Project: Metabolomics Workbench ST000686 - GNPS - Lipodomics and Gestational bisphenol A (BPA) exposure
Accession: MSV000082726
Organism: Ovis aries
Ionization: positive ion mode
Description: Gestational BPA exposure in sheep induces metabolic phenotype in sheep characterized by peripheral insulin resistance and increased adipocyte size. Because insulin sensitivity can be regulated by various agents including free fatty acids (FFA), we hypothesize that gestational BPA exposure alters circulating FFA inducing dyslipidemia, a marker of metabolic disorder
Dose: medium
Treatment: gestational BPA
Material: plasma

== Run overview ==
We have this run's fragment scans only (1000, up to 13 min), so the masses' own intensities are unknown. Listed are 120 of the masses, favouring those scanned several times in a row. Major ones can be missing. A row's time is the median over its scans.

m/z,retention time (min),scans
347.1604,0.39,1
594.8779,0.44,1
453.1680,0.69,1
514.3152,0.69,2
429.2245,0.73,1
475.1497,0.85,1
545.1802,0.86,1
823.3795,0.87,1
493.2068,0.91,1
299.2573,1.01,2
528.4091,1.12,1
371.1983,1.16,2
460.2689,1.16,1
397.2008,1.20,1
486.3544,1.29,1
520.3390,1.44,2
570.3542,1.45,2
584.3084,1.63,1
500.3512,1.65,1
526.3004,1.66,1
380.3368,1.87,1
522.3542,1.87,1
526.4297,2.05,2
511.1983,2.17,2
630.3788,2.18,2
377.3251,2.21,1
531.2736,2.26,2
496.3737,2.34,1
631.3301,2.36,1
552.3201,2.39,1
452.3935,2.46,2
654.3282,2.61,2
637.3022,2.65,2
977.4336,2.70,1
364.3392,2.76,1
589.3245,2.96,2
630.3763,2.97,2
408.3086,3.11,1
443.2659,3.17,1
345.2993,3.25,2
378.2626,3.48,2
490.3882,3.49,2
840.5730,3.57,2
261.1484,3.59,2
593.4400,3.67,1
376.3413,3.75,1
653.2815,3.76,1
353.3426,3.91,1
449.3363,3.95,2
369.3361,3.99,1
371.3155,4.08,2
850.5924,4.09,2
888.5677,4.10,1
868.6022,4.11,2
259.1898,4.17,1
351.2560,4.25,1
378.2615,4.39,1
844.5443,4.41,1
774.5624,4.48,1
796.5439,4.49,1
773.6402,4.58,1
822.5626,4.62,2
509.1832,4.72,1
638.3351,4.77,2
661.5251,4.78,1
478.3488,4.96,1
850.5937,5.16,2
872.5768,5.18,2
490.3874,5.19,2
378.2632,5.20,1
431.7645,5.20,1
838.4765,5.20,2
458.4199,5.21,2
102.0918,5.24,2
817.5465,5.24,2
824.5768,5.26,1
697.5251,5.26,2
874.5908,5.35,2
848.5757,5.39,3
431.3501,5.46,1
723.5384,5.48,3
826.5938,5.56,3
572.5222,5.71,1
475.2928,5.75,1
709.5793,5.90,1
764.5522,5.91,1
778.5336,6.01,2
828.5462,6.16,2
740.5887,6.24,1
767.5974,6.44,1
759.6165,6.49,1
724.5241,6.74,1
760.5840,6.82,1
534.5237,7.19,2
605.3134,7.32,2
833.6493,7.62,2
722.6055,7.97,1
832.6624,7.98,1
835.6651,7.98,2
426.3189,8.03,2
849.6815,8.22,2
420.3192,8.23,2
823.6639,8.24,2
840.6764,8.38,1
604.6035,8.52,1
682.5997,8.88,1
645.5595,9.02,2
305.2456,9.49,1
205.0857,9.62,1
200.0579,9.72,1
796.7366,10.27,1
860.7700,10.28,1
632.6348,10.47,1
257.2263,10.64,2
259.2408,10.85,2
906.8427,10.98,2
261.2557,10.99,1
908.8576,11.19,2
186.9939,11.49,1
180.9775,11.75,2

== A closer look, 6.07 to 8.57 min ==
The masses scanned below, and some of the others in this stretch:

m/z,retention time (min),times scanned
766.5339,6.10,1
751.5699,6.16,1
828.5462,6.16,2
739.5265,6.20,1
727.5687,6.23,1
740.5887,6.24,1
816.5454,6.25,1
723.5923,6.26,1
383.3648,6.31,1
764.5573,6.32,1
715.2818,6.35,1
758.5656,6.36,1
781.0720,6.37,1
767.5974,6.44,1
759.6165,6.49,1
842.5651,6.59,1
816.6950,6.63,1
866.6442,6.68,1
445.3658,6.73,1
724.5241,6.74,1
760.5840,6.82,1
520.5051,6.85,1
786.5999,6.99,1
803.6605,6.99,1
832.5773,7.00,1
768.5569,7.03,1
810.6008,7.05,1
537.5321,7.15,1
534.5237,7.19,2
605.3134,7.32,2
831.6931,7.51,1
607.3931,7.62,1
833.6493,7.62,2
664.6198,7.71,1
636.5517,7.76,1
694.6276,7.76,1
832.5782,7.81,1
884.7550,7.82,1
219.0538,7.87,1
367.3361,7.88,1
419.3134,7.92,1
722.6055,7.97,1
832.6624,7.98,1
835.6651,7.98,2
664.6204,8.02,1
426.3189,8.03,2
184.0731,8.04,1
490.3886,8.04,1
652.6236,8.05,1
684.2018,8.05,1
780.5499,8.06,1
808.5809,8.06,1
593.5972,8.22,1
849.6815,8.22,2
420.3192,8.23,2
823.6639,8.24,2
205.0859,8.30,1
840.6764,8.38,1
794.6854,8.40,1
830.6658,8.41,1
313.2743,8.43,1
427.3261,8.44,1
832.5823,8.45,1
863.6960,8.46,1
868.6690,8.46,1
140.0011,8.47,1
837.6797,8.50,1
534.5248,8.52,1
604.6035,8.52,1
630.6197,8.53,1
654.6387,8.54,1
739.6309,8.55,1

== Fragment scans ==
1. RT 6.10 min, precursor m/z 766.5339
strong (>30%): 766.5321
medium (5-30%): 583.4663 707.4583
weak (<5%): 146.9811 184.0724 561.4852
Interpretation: Likely formula C41H78NO8P ([M+Na]+, ion C41H78NNaO8P+).
Peaks:
- m/z 146.9811 C2H5NaO4P+
- m/z 707.4583 C38H69NaO8P+
- m/z 766.5321 precursor

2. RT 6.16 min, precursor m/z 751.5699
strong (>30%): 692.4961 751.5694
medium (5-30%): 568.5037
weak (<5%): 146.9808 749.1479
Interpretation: Probably SM 36:2;O2, C41H81N2O6P, as [M+Na]+.
Peaks:
- m/z 692.4961 C38H72NNaO6P+
- m/z 751.5694 precursor

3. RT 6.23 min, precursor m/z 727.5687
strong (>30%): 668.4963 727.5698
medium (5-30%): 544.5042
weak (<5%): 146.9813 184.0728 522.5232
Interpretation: Likely formula C39H81N2O6P ([M+Na]+, ion C39H81N2NaO6P+). Likely class: Sphingolipids.
Peaks:
- m/z 668.4963 C36H72NNaO6P+
- m/z 727.5698 precursor

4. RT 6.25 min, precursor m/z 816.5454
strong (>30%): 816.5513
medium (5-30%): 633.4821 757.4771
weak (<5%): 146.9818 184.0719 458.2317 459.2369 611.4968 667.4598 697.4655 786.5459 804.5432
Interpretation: Likely formula C45H80NO8P ([M+Na]+, ion C45H80NNaO8P+).
Peaks:
- m/z 146.9818 C2H5NaO4P+
- m/z 757.4771 C42H71NaO8P+
- m/z 816.5513 precursor

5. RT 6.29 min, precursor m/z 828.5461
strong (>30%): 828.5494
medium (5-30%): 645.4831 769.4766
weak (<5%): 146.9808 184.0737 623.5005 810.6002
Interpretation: Likely formula C46H80NO8P ([M+Na]+, ion C46H80NNaO8P+). Likely class: Glycerophospholipids.
Peaks:
- m/z 769.4766 C43H71NaO8P+
- m/z 828.5494 precursor

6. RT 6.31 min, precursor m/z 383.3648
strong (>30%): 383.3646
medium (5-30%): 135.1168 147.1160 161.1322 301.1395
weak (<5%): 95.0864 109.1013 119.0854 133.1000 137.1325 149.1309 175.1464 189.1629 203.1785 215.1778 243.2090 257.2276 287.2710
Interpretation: Ion formula C28H47+; adduct and structure open.
Peaks:
- m/z 109.1013 C8H13+
- m/z 119.0854 C9H11+
- m/z 133.1000 C10H13+
- m/z 135.1168 C10H15+
- m/z 137.1325 C10H17+
- m/z 147.1160 C11H15+
- m/z 161.1322 C12H17+
- m/z 175.1464 C13H19+
- m/z 189.1629 C14H21+
- m/z 203.1785 C15H23+
- m/z 215.1778 C16H23+
- m/z 243.2090 C18H27+
- m/z 287.2710 C21H35+
- m/z 383.3646 precursor
Candidates, with the chance of each:
- Campesterol, CC(C)C(C)CCC(C)C1CCC2C3CC=C4CC(O)CCC4(C)C3CCC12C as [M+H-H2O]+ 0.13
- C=C1CCC2(C)C(=CCC3C2CCC2(C)C(C(C)CCCC(C)C)CCC32)C1 as [M+H]+ 0.07
- 6alpha-hydroxycampestanol, CC(C)C(C)CCC(C)C1CCC2C3CC(O)C4CC(O)CCC4(C)C3CCC12C as [M+H-2H2O]+ 0.04
- other 0.76

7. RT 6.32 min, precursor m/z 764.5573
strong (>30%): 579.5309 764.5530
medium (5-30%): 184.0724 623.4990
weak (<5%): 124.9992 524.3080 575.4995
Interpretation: Lipid: PC O-36:6 (C44H78NO7P, [M+H]+). Sum composition; the individual chains are not resolved.
Peaks:
- m/z 184.0724 C5H15NO4P+
- m/z 579.5309 C37H71O4+
- m/z 764.5530 precursor

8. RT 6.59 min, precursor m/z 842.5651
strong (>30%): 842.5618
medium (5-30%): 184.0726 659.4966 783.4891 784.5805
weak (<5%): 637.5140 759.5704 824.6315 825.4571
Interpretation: Ion formula C47H82NNaO8P+; adduct and structure open. Likely class: Glycerophospholipids.
Peaks:
- m/z 783.4891 C44H73NaO8P+
- m/z 842.5618 precursor

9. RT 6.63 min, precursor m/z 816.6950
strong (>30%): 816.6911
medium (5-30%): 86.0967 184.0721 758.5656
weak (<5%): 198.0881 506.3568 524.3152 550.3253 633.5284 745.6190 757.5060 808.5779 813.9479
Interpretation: A weak lead: SM 41:2;O2, C46H91N2O6P, [M+NH4]+.
Peaks:
- m/z 86.0967 C5H12N+
- m/z 198.0881 C6H17NO4P+
- m/z 633.5284 C35H74N2O5P+
- m/z 745.6190 C42H86N2O6P+
- m/z 816.6911 precursor

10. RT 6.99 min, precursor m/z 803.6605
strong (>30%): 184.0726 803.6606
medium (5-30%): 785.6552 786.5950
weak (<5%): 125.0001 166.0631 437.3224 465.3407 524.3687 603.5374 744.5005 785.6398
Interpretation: Likely formula C45H91N2O7P ([M+H]+, ion C45H92N2O7P+).
Peaks:
- m/z 125.0001 C2H6O4P+
- m/z 184.0726 C5H15NO4P+
- m/z 465.3407 C23H50N2O5P+
- m/z 785.6552 C45H90N2O6P+
- m/z 803.6606 precursor

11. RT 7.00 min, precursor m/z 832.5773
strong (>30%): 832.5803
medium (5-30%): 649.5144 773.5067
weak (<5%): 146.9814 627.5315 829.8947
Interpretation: Likely formula C46H84NO8P ([M+Na]+, ion C46H84NNaO8P+).
Peaks:
- m/z 146.9814 C2H5NaO4P+
- m/z 773.5067 C43H75NaO8P+
- m/z 832.5803 precursor

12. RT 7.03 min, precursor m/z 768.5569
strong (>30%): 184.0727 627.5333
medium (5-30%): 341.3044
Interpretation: Tentative composition C43H79NO8P+. Likely class: Glycerophospholipids.
Peaks:
- m/z 184.0727 C5H15NO4P+
- m/z 341.3044 C21H41O3+
- m/z 627.5333 C41H71O4+

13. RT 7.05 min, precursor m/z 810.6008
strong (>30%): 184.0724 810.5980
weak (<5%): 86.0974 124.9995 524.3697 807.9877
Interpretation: Elutes with scan 11, and the two masses fit one molecule, C46H84NO8P, as [M+Na]+ there and [M+H]+ here. phosphatidylcholine; PC 38:4; C46H84NO8P; [M+H]+. Only the total of carbons and double bonds is known.
Peaks:
- m/z 124.9995 C2H6O4P+
- m/z 184.0724 C5H15NO4P+
- m/z 524.3697 C26H55NO7P+
- m/z 810.5980 precursor

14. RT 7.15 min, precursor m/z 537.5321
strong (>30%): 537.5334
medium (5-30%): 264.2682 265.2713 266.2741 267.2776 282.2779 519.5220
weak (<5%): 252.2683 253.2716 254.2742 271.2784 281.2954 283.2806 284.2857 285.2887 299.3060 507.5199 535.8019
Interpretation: Tentative composition C34H69N2O2+.

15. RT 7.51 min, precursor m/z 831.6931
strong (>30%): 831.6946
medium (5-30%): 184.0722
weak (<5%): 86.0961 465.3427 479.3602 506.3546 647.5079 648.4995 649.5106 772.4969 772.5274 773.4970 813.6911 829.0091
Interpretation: Likely formula C47H95N2O7P ([M+H]+, ion C47H96N2O7P+).
Peaks:
- m/z 184.0722 C5H15NO4P+
- m/z 479.3602 C24H52N2O5P+
- m/z 831.6946 precursor

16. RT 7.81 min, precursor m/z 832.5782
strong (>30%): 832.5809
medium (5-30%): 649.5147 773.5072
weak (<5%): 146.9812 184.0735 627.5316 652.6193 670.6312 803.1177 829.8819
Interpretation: Likely formula C46H84NO8P ([M+Na]+, ion C46H84NNaO8P+). Likely class: Glycerophospholipids.
Peaks:
- m/z 146.9812 C2H5NaO4P+
- m/z 652.6193 C41H82NO4+
- m/z 773.5072 C43H75NaO8P+
- m/z 832.5809 precursor

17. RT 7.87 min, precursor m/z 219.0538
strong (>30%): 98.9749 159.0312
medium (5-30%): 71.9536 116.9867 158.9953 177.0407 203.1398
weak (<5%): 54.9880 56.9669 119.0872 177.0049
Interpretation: Likely metal adduct ion.

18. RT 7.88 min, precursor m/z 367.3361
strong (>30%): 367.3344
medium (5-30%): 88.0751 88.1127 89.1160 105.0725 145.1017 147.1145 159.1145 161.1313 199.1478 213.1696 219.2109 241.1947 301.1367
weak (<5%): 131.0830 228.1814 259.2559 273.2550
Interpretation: Tentative composition C27H43+.

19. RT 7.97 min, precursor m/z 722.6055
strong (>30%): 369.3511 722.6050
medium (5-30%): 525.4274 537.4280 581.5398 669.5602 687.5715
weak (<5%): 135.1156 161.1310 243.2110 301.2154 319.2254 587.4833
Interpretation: Probably CE 20:4;O2, C47H76O4, as [M+NH4]+.
Peaks:
- m/z 243.2110 C18H27+
- m/z 319.2254 C20H31O3+
- m/z 369.3511 C27H45+
- m/z 525.4274 C35H57O3+
- m/z 537.4280 C36H57O3+
- m/z 669.5602 C47H73O2+
- m/z 687.5715 C47H75O3+
- m/z 722.6050 precursor

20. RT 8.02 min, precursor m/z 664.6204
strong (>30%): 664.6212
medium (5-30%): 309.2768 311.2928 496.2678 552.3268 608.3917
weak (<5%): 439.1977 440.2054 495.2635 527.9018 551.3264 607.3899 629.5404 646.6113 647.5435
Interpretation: Likely formula C42H82NO4 ([M]+, ion C42H82NO4+).

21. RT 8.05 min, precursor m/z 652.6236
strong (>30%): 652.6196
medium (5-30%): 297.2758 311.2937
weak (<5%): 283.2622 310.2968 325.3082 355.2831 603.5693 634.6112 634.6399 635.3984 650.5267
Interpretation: Tentative composition C41H82NO4+.
Peaks:
- m/z 283.2622 C18H35O2+
- m/z 311.2937 C20H39O2+
- m/z 325.3082 C21H41O2+
- m/z 603.5693 C40H75O3+
- m/z 634.6112 C41H80NO3+
- m/z 652.6196 precursor

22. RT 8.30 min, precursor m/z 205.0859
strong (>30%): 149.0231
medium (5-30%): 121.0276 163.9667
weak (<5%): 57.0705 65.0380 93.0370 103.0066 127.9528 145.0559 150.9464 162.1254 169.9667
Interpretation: [M+H-H2O]+ of C12H14O4; probably Monobutyl phthalate, CCCCOC(=O)c1ccccc1C(=O)O or a near isomer. Likely class: Benzene and substituted derivatives.
Peaks:
- m/z 65.0380 C5H5+
- m/z 121.0276 C7H5O2+
- m/z 149.0231 C8H5O3+
Candidates for C12H14O4 [M+H-H2O]+, with the chance of each:
- Monobutyl phthalate, CCCCOC(=O)c1ccccc1C(=O)O 0.39
- other 0.61

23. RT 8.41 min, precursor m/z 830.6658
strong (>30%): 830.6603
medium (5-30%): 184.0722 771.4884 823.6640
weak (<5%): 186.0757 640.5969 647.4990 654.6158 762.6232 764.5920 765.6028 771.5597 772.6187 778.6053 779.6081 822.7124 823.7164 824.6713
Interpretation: Likely formula C47H92NO8P ([M+H]+, ion C47H93NO8P+).
Peaks:
- m/z 184.0722 C5H15NO4P+
- m/z 647.4990 C36H72O7P+
- m/z 654.6158 C44H80NO2+
- m/z 764.5920 C45H83NO6P+
- m/z 772.6187 C44H87NO7P+
- m/z 778.6053 C46H85NO6P+
- m/z 830.6603 precursor

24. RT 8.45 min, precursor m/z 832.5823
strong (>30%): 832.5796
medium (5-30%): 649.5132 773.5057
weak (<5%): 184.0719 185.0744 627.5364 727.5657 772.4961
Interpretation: Likely formula C46H84NO8P ([M+Na]+, ion C46H84NNaO8P+). Likely class: Glycerophospholipids.
Peaks:
- m/z 773.5057 C43H75NaO8P+
- m/z 832.5796 precursor

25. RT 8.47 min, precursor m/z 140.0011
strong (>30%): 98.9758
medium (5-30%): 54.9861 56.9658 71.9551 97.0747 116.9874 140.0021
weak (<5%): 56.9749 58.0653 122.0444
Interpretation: Likely inorganic or metal-containing ion.

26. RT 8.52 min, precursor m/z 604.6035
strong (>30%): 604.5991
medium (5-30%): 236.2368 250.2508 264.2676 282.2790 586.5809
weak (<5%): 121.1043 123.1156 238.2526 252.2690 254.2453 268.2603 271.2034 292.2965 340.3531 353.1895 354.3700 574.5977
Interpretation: ceramide; Cer 40:1;O2; C40H79NO3; [M+H-H2O]+. Only the total of carbons and double bonds is known.
Peaks:
- m/z 236.2368 C16H30N+
- m/z 238.2526 C16H32N+
- m/z 250.2508 C17H32N+
- m/z 252.2690 C17H34N+
- m/z 264.2676 C18H34N+
- m/z 282.2790 C18H36NO+
- m/z 604.5991 precursor

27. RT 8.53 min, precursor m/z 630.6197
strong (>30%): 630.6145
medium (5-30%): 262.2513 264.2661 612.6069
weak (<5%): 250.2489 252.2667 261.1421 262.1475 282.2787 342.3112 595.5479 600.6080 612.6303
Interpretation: Level 3: Cer 18:1;O2/24:1 | C42H81NO3 | [M+H-H2O]+. Double-bond positions are not determined.
Peaks:
- m/z 252.2667 C17H34N+
- m/z 262.2513 C18H32N+
- m/z 264.2661 C18H34N+
- m/z 282.2787 C18H36NO+
- m/z 600.6080 C41H78NO+
- m/z 612.6069 C42H78NO+
- m/z 630.6145 precursor

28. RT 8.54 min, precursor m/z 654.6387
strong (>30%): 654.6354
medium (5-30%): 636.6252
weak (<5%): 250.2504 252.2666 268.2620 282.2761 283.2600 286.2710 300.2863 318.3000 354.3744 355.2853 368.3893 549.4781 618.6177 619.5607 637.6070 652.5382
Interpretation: Likely formula C41H83NO4 ([M+H]+, ion C41H84NO4+). Likely class: Sphingolipids.
Peaks:
- m/z 268.2620 C17H34NO+
- m/z 368.3893 C24H50NO+
- m/z 618.6177 C41H80NO2+
- m/z 636.6252 C41H82NO3+
- m/z 637.6070 C41H81O4+
- m/z 654.6354 precursor

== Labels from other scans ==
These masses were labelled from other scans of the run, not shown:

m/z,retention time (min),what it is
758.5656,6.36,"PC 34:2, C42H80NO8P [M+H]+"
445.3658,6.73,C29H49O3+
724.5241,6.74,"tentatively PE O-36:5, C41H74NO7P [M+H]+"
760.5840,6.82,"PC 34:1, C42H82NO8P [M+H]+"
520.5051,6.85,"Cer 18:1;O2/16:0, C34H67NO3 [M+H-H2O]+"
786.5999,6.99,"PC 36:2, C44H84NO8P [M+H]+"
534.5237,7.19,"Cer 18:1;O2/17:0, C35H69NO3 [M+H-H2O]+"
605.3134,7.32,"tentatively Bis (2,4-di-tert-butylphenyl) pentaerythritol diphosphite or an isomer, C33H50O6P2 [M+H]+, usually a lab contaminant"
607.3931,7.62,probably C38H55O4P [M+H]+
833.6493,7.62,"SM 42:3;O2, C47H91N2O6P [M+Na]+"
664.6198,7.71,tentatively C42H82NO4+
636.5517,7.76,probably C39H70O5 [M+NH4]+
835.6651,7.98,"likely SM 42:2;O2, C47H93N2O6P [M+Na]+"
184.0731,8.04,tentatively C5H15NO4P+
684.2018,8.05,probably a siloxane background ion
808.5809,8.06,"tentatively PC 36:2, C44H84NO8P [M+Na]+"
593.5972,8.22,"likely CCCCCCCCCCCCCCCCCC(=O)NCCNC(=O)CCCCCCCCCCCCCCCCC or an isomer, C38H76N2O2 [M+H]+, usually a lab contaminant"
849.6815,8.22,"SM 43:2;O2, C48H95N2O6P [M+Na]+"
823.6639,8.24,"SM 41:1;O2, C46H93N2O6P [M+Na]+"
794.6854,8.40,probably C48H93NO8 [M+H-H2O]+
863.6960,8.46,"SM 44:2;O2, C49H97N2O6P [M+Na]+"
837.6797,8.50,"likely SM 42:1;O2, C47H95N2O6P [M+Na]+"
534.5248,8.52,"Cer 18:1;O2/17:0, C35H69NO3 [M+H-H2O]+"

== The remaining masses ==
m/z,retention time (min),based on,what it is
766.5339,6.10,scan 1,probably C41H78NO8P [M+Na]+
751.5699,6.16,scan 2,"likely SM 36:2;O2, C41H81N2O6P [M+Na]+"
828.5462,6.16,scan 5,probably C46H80NO8P [M+Na]+
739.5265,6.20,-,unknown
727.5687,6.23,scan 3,probably C39H81N2O6P [M+Na]+
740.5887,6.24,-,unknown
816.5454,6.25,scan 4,probably C45H80NO8P [M+Na]+
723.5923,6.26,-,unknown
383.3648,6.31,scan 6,C28H47+
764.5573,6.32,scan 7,"PC O-36:6, C44H78NO7P [M+H]+"
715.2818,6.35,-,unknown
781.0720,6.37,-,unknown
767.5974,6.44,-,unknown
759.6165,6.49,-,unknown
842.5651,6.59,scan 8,C47H82NNaO8P+
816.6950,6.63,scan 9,"tentatively SM 41:2;O2, C46H91N2O6P [M+NH4]+"
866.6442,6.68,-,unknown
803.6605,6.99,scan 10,probably C45H91N2O7P [M+H]+
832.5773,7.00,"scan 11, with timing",probably [M+Na]+ of the molecule that gives 810.6008 (PC 38:4)
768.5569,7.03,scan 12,tentatively C43H79NO8P+
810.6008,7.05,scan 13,"PC 38:4, C46H84NO8P [M+H]+"
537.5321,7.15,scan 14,tentatively C34H69N2O2+
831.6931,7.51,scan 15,probably C47H95N2O7P [M+H]+
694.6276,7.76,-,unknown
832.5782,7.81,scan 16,probably C46H84NO8P [M+Na]+
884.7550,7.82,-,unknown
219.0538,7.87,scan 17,probably a metal adduct ion
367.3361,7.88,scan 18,tentatively C27H43+
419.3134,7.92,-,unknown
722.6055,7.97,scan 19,"likely CE 20:4;O2, C47H76O4 [M+NH4]+"
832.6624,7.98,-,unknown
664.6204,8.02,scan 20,probably C42H82NO4 [M]+
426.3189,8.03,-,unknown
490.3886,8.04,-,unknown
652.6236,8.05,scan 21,tentatively C41H82NO4+
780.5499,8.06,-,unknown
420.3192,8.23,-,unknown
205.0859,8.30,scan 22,"likely Monobutyl phthalate or an isomer, C12H14O4 [M+H-H2O]+, usually a lab contaminant"
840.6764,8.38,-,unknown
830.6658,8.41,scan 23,probably C47H92NO8P [M+H]+
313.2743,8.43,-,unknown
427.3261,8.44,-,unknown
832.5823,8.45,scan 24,probably C46H84NO8P [M+Na]+
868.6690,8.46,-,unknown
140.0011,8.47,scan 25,probably an inorganic or metal-containing ion
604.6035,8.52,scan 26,"Cer 40:1;O2, C40H79NO3 [M+H-H2O]+"
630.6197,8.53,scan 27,"Cer 18:1;O2/24:1, C42H81NO3 [M+H-H2O]+"
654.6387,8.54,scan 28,probably C41H83NO4 [M+H]+
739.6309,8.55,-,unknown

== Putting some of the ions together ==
- At 7.05 min, 2 masses probably come from one molecule, PC 38:4 (C46H84NO8P): 810.6008 [M+H]+ and 832.5773 [M+Na]+.